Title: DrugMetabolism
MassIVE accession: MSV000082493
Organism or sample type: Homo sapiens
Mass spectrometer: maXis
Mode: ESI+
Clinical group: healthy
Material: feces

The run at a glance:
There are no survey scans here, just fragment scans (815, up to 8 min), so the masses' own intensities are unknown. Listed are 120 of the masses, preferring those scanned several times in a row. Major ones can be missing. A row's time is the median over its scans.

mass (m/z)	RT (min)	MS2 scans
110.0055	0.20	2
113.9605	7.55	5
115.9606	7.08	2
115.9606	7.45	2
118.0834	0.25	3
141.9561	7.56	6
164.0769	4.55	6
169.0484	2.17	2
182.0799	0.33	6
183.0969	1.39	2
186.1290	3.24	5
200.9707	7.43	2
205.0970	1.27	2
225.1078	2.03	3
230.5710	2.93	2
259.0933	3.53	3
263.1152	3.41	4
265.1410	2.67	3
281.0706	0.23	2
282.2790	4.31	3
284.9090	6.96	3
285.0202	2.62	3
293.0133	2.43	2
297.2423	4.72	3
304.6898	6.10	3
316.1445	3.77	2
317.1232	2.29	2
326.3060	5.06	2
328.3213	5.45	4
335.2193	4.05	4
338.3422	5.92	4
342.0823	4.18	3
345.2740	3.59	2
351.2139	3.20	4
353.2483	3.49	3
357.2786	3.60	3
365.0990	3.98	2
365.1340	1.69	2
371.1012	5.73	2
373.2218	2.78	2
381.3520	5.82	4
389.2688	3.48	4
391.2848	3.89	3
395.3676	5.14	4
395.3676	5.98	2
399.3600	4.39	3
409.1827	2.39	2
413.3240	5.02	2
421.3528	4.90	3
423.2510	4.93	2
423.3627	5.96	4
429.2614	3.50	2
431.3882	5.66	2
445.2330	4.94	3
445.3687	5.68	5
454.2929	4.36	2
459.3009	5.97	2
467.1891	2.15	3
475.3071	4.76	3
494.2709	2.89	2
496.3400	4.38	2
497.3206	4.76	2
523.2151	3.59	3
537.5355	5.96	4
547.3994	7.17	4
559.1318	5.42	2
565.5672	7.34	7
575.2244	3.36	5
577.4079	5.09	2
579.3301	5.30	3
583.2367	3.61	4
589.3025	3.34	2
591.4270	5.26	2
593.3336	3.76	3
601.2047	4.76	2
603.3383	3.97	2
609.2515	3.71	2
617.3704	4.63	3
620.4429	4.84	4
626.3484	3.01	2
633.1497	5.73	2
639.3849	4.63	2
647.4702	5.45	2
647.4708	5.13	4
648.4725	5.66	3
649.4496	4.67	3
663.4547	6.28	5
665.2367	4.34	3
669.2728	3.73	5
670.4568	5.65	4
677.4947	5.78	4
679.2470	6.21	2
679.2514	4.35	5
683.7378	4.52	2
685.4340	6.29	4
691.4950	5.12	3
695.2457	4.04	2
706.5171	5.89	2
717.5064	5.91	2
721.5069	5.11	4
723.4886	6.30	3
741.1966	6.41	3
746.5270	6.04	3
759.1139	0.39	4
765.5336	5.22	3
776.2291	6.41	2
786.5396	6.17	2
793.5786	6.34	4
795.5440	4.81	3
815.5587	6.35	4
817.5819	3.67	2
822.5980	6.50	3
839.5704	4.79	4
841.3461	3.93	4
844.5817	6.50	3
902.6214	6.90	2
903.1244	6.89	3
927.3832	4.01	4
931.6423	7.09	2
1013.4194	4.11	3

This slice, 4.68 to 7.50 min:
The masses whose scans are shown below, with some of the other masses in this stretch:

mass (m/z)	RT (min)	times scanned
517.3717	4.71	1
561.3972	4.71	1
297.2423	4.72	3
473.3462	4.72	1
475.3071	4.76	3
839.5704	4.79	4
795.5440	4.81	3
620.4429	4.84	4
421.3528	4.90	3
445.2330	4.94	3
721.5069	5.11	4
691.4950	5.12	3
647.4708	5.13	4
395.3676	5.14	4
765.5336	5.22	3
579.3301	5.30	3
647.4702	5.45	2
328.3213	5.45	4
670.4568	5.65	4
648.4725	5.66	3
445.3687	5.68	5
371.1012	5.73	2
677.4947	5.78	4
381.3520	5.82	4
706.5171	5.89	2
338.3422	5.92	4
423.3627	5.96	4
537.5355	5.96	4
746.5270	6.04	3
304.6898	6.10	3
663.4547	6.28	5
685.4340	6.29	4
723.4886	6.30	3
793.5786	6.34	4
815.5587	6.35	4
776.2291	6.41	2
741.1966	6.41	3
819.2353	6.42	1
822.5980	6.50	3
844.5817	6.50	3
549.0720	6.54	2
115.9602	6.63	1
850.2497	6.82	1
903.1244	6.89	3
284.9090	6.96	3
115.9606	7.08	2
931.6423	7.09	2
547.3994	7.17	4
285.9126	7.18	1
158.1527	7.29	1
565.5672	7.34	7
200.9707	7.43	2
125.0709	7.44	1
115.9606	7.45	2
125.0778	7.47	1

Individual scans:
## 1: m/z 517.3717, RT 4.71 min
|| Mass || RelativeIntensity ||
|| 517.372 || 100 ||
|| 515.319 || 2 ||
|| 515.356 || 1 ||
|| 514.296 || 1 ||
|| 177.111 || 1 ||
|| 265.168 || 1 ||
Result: Tentative composition C26H54NaO8+. A better scan would help confirm this.

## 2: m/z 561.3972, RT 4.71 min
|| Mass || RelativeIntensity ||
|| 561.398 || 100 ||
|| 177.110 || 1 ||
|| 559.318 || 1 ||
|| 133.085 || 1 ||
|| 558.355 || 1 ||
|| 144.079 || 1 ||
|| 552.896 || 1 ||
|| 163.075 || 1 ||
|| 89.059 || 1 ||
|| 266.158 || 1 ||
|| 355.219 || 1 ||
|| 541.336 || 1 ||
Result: [M+Na]+ of C28H58O9; a weak lead is Octaethylene glycol monododecyl ether, CCCCCCCCCCCCOCCOCCOCCOCCOCCOCCOCCOCCO or something close to it.

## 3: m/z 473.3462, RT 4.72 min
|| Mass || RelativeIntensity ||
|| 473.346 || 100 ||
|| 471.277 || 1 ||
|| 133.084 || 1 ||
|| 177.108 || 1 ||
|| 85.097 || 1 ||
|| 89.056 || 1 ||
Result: Tentative composition C26H49O7+. A better scan would help confirm this.

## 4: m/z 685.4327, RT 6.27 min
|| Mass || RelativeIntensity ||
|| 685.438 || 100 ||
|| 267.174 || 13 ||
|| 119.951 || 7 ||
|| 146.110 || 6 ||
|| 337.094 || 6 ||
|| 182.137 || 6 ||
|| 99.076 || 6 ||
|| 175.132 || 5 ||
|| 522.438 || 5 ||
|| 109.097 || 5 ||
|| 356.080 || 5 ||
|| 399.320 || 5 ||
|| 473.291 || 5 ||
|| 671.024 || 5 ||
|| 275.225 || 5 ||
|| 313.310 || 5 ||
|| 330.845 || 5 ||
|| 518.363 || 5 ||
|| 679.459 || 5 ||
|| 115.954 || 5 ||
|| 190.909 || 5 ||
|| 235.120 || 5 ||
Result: The ion is C42H63NaO4P+. This ion alone may not settle the call.

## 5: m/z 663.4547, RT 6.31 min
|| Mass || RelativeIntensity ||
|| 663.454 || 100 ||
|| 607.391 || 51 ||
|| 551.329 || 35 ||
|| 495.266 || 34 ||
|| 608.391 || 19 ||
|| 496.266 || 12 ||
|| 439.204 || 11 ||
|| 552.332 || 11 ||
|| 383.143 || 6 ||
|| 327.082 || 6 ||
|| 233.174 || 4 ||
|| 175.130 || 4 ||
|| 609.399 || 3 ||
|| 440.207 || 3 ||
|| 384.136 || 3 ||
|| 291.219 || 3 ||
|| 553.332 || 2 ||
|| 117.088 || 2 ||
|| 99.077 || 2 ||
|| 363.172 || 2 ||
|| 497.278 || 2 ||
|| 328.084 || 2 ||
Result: Putatively Tris(2,4-di-tert-butylphenyl)phosphate (C42H63O4P, [M+H]+): CC(C)(C)c1ccc(OP(=O)(Oc2ccc(C(C)(C)C)cc2C(C)(C)C)Oc2ccc(C(C)(C)C)cc2C(C)(C)C)c(C(C)(C)C)c1 Isomers are not excluded.
Peak formulas, by exact mass:
- 383.143 C22H24O4P+
- 439.204 C26H32O4P+
- 495.266 C30H40O4P+
- 497.278 C30H42O4P+
- 551.329 C34H48O4P+
- 607.391 C38H56O4P+
- 609.399 C38H58O4P+
- 663.454 C42H64O4P+ precursor

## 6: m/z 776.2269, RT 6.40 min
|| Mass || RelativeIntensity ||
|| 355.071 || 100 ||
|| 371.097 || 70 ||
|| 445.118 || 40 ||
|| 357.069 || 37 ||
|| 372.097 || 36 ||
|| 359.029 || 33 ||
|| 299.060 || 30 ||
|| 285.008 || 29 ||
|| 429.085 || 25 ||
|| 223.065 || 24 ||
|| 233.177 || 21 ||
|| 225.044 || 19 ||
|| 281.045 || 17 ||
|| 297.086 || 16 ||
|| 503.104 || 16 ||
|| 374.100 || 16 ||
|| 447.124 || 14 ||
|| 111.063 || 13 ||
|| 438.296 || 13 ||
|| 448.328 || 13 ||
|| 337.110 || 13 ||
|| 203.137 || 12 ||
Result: Likely siloxane background ion. A better scan would help confirm this.

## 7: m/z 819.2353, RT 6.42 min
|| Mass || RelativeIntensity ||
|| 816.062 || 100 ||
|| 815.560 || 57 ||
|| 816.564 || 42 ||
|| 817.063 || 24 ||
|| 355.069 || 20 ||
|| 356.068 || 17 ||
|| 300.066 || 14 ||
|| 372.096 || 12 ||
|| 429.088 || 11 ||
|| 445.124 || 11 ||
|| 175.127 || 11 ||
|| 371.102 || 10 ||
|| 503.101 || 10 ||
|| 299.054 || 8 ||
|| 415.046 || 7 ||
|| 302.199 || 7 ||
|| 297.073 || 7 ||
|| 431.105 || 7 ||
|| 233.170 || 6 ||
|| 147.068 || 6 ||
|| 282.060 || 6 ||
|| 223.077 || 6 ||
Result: Likely siloxane background ion. A better scan would help confirm this.

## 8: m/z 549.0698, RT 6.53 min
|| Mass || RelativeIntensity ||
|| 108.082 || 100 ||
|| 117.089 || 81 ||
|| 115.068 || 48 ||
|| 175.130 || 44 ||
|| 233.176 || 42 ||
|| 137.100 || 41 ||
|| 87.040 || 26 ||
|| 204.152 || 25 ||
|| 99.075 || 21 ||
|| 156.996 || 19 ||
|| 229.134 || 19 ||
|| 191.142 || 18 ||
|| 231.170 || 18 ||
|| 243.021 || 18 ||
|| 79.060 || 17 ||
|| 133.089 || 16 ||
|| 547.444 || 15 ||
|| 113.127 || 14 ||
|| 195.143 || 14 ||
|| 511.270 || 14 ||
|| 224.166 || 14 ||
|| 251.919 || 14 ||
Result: Low-mass fragments fit 108.082 C7H10N+. No confident formula. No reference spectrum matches.

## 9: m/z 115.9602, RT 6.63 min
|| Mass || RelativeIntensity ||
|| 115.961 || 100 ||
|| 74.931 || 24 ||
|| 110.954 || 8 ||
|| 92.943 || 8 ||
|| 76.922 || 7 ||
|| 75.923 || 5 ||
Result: Likely inorganic or metal-containing ion.

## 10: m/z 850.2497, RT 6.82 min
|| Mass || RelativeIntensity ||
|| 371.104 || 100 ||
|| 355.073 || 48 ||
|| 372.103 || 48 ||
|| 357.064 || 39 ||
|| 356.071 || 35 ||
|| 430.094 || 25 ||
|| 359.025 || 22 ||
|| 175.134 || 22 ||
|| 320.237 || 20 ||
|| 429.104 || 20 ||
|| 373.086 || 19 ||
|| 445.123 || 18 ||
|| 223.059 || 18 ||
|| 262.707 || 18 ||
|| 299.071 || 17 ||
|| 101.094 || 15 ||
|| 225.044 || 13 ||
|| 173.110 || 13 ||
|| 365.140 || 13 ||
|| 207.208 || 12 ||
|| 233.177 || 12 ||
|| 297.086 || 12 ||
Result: Likely siloxane background ion. A better scan would help confirm this.

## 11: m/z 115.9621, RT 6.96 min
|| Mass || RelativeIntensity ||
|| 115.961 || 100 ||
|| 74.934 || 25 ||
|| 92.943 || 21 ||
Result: Likely inorganic or metal-containing ion.

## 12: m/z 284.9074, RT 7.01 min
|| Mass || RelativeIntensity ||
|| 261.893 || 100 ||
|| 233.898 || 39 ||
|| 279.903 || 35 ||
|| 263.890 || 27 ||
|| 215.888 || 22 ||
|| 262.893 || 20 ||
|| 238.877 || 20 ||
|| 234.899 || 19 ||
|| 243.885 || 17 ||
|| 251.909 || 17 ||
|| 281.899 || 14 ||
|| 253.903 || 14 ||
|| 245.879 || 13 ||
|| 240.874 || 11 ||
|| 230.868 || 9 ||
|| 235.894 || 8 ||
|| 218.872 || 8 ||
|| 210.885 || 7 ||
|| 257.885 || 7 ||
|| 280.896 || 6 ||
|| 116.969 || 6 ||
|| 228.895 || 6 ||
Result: Likely inorganic or metal-containing ion.

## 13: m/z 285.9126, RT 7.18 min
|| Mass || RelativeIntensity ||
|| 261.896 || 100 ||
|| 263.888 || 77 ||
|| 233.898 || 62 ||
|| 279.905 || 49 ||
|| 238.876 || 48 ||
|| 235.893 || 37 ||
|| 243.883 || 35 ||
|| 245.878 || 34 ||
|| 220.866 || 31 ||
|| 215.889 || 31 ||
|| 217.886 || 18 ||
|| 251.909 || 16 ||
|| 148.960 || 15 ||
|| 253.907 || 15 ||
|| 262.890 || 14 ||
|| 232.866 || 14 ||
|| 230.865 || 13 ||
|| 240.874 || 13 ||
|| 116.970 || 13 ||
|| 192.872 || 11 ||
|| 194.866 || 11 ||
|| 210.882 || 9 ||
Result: Likely inorganic or metal-containing ion.

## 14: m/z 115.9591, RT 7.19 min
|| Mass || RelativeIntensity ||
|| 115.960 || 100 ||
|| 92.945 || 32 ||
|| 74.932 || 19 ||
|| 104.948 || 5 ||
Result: Likely inorganic or metal-containing ion. A better scan would help confirm this.

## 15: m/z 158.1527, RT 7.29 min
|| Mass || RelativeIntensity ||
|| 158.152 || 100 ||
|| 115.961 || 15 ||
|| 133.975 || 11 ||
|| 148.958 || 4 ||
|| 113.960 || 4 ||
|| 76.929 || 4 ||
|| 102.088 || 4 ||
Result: Likely inorganic or metal-containing ion.

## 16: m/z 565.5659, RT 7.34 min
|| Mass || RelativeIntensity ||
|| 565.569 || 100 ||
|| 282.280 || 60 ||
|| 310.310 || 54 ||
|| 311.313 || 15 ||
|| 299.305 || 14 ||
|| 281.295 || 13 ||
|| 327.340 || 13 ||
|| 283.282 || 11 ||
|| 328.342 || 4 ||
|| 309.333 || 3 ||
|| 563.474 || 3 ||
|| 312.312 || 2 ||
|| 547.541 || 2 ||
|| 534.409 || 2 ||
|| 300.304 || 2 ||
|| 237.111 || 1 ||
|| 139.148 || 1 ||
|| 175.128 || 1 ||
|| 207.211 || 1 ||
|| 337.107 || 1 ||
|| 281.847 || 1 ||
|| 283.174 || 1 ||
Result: [M+H]+ of C36H72N2O2; probably N-[2-(hexadecanoylamino)ethyl]octadecanamide, CCCCCCCCCCCCCCCCCC(=O)NCCNC(=O)CCCCCCCCCCCCCCC or a near isomer.
Peak formulas, by exact mass:
- 281.295 C18H37N2+
- 282.280 C18H36NO+
- 299.305 C18H39N2O+
- 310.310 C20H40NO+
- 565.569 C36H73N2O2+ precursor

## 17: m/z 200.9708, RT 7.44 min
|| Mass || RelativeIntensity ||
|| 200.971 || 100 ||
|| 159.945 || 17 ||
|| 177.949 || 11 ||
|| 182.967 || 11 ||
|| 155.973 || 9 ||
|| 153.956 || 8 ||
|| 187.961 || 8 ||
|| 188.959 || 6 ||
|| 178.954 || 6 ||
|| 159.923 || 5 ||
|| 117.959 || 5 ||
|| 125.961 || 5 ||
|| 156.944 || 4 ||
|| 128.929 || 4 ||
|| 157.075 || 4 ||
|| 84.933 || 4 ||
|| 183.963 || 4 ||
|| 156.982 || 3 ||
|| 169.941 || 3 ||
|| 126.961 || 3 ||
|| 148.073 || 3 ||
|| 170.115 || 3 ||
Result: Likely inorganic or metal-containing ion. A better scan would help confirm this.

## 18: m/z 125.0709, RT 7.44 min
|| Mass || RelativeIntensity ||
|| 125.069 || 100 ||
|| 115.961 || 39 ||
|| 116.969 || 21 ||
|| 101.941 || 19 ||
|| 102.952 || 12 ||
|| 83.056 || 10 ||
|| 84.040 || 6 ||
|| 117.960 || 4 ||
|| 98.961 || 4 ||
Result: Tentative composition C6H9N2O+.

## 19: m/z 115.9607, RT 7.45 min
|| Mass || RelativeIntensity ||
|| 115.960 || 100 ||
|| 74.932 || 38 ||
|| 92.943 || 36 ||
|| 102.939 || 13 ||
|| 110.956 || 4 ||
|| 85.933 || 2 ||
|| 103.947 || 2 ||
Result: Likely inorganic or metal-containing ion.

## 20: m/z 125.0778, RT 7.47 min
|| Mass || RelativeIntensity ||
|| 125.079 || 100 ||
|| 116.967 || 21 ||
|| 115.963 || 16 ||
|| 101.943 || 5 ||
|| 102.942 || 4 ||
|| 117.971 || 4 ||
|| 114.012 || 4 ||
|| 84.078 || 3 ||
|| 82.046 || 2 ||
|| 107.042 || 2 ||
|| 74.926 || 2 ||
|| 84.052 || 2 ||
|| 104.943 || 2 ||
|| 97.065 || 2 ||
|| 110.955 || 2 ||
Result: Likely inorganic or metal-containing ion.

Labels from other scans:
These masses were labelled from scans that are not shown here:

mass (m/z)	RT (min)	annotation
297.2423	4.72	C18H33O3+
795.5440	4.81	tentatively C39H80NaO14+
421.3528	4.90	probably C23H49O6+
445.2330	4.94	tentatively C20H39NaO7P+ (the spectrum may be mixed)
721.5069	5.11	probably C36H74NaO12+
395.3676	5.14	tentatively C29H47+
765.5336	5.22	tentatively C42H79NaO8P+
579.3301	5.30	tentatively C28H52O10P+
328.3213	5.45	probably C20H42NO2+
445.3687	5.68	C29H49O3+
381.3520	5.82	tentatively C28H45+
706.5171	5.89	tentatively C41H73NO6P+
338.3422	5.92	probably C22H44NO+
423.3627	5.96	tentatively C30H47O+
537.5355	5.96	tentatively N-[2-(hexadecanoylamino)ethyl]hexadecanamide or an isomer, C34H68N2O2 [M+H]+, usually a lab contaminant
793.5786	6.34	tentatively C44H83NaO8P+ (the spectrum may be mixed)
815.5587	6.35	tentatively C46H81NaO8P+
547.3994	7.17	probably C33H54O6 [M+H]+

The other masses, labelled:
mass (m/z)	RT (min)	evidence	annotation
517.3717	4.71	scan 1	tentatively C26H54NaO8+
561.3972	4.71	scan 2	tentatively Octaethylene glycol monododecyl ether or an isomer, C28H58O9 [M+Na]+, usually a lab contaminant
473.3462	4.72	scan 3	tentatively C26H49O7+
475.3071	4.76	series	likely an ethoxylated polymer, one of a series with steps of C2H4O
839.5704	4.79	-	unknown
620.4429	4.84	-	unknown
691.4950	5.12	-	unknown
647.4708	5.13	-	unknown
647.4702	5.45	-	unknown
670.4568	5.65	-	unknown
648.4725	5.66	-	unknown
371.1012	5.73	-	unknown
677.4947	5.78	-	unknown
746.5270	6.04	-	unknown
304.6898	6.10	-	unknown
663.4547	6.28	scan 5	putatively Tris(2,4-di-tert-butylphenyl)phosphate, C42H63O4P [M+H]+, usually a lab contaminant
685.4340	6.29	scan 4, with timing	probably [M+Na]+ of the molecule that gives 663.4547 (putatively Tris(2,4-di-tert-butylphenyl)phosphate), usually a lab contaminant
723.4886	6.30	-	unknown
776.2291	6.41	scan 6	probably a siloxane background ion
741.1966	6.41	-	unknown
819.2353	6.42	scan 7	probably a siloxane background ion
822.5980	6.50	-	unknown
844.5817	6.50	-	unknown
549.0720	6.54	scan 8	unknown
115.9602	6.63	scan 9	probably an inorganic or metal-containing ion
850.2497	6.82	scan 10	probably a siloxane background ion
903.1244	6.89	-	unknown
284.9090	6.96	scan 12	probably an inorganic or metal-containing ion
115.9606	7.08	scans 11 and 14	probably an inorganic or metal-containing ion
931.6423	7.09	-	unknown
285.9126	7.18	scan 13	probably an inorganic or metal-containing ion
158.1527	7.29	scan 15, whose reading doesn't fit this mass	unknown
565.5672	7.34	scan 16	likely N-[2-(hexadecanoylamino)ethyl]octadecanamide or an isomer, C36H72N2O2 [M+H]+, usually a lab contaminant
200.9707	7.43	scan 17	probably an inorganic or metal-containing ion
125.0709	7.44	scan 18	tentatively C6H9N2O+
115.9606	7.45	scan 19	probably an inorganic or metal-containing ion
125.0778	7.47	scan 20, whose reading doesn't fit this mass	unknown

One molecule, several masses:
- At 6.28 min, 2 masses probably come from one molecule, putatively Tris(2,4-di-tert-butylphenyl)phosphate (C42H63O4P), usually a lab contaminant: 663.4547 [M+H]+ and 685.4340 [M+Na]+.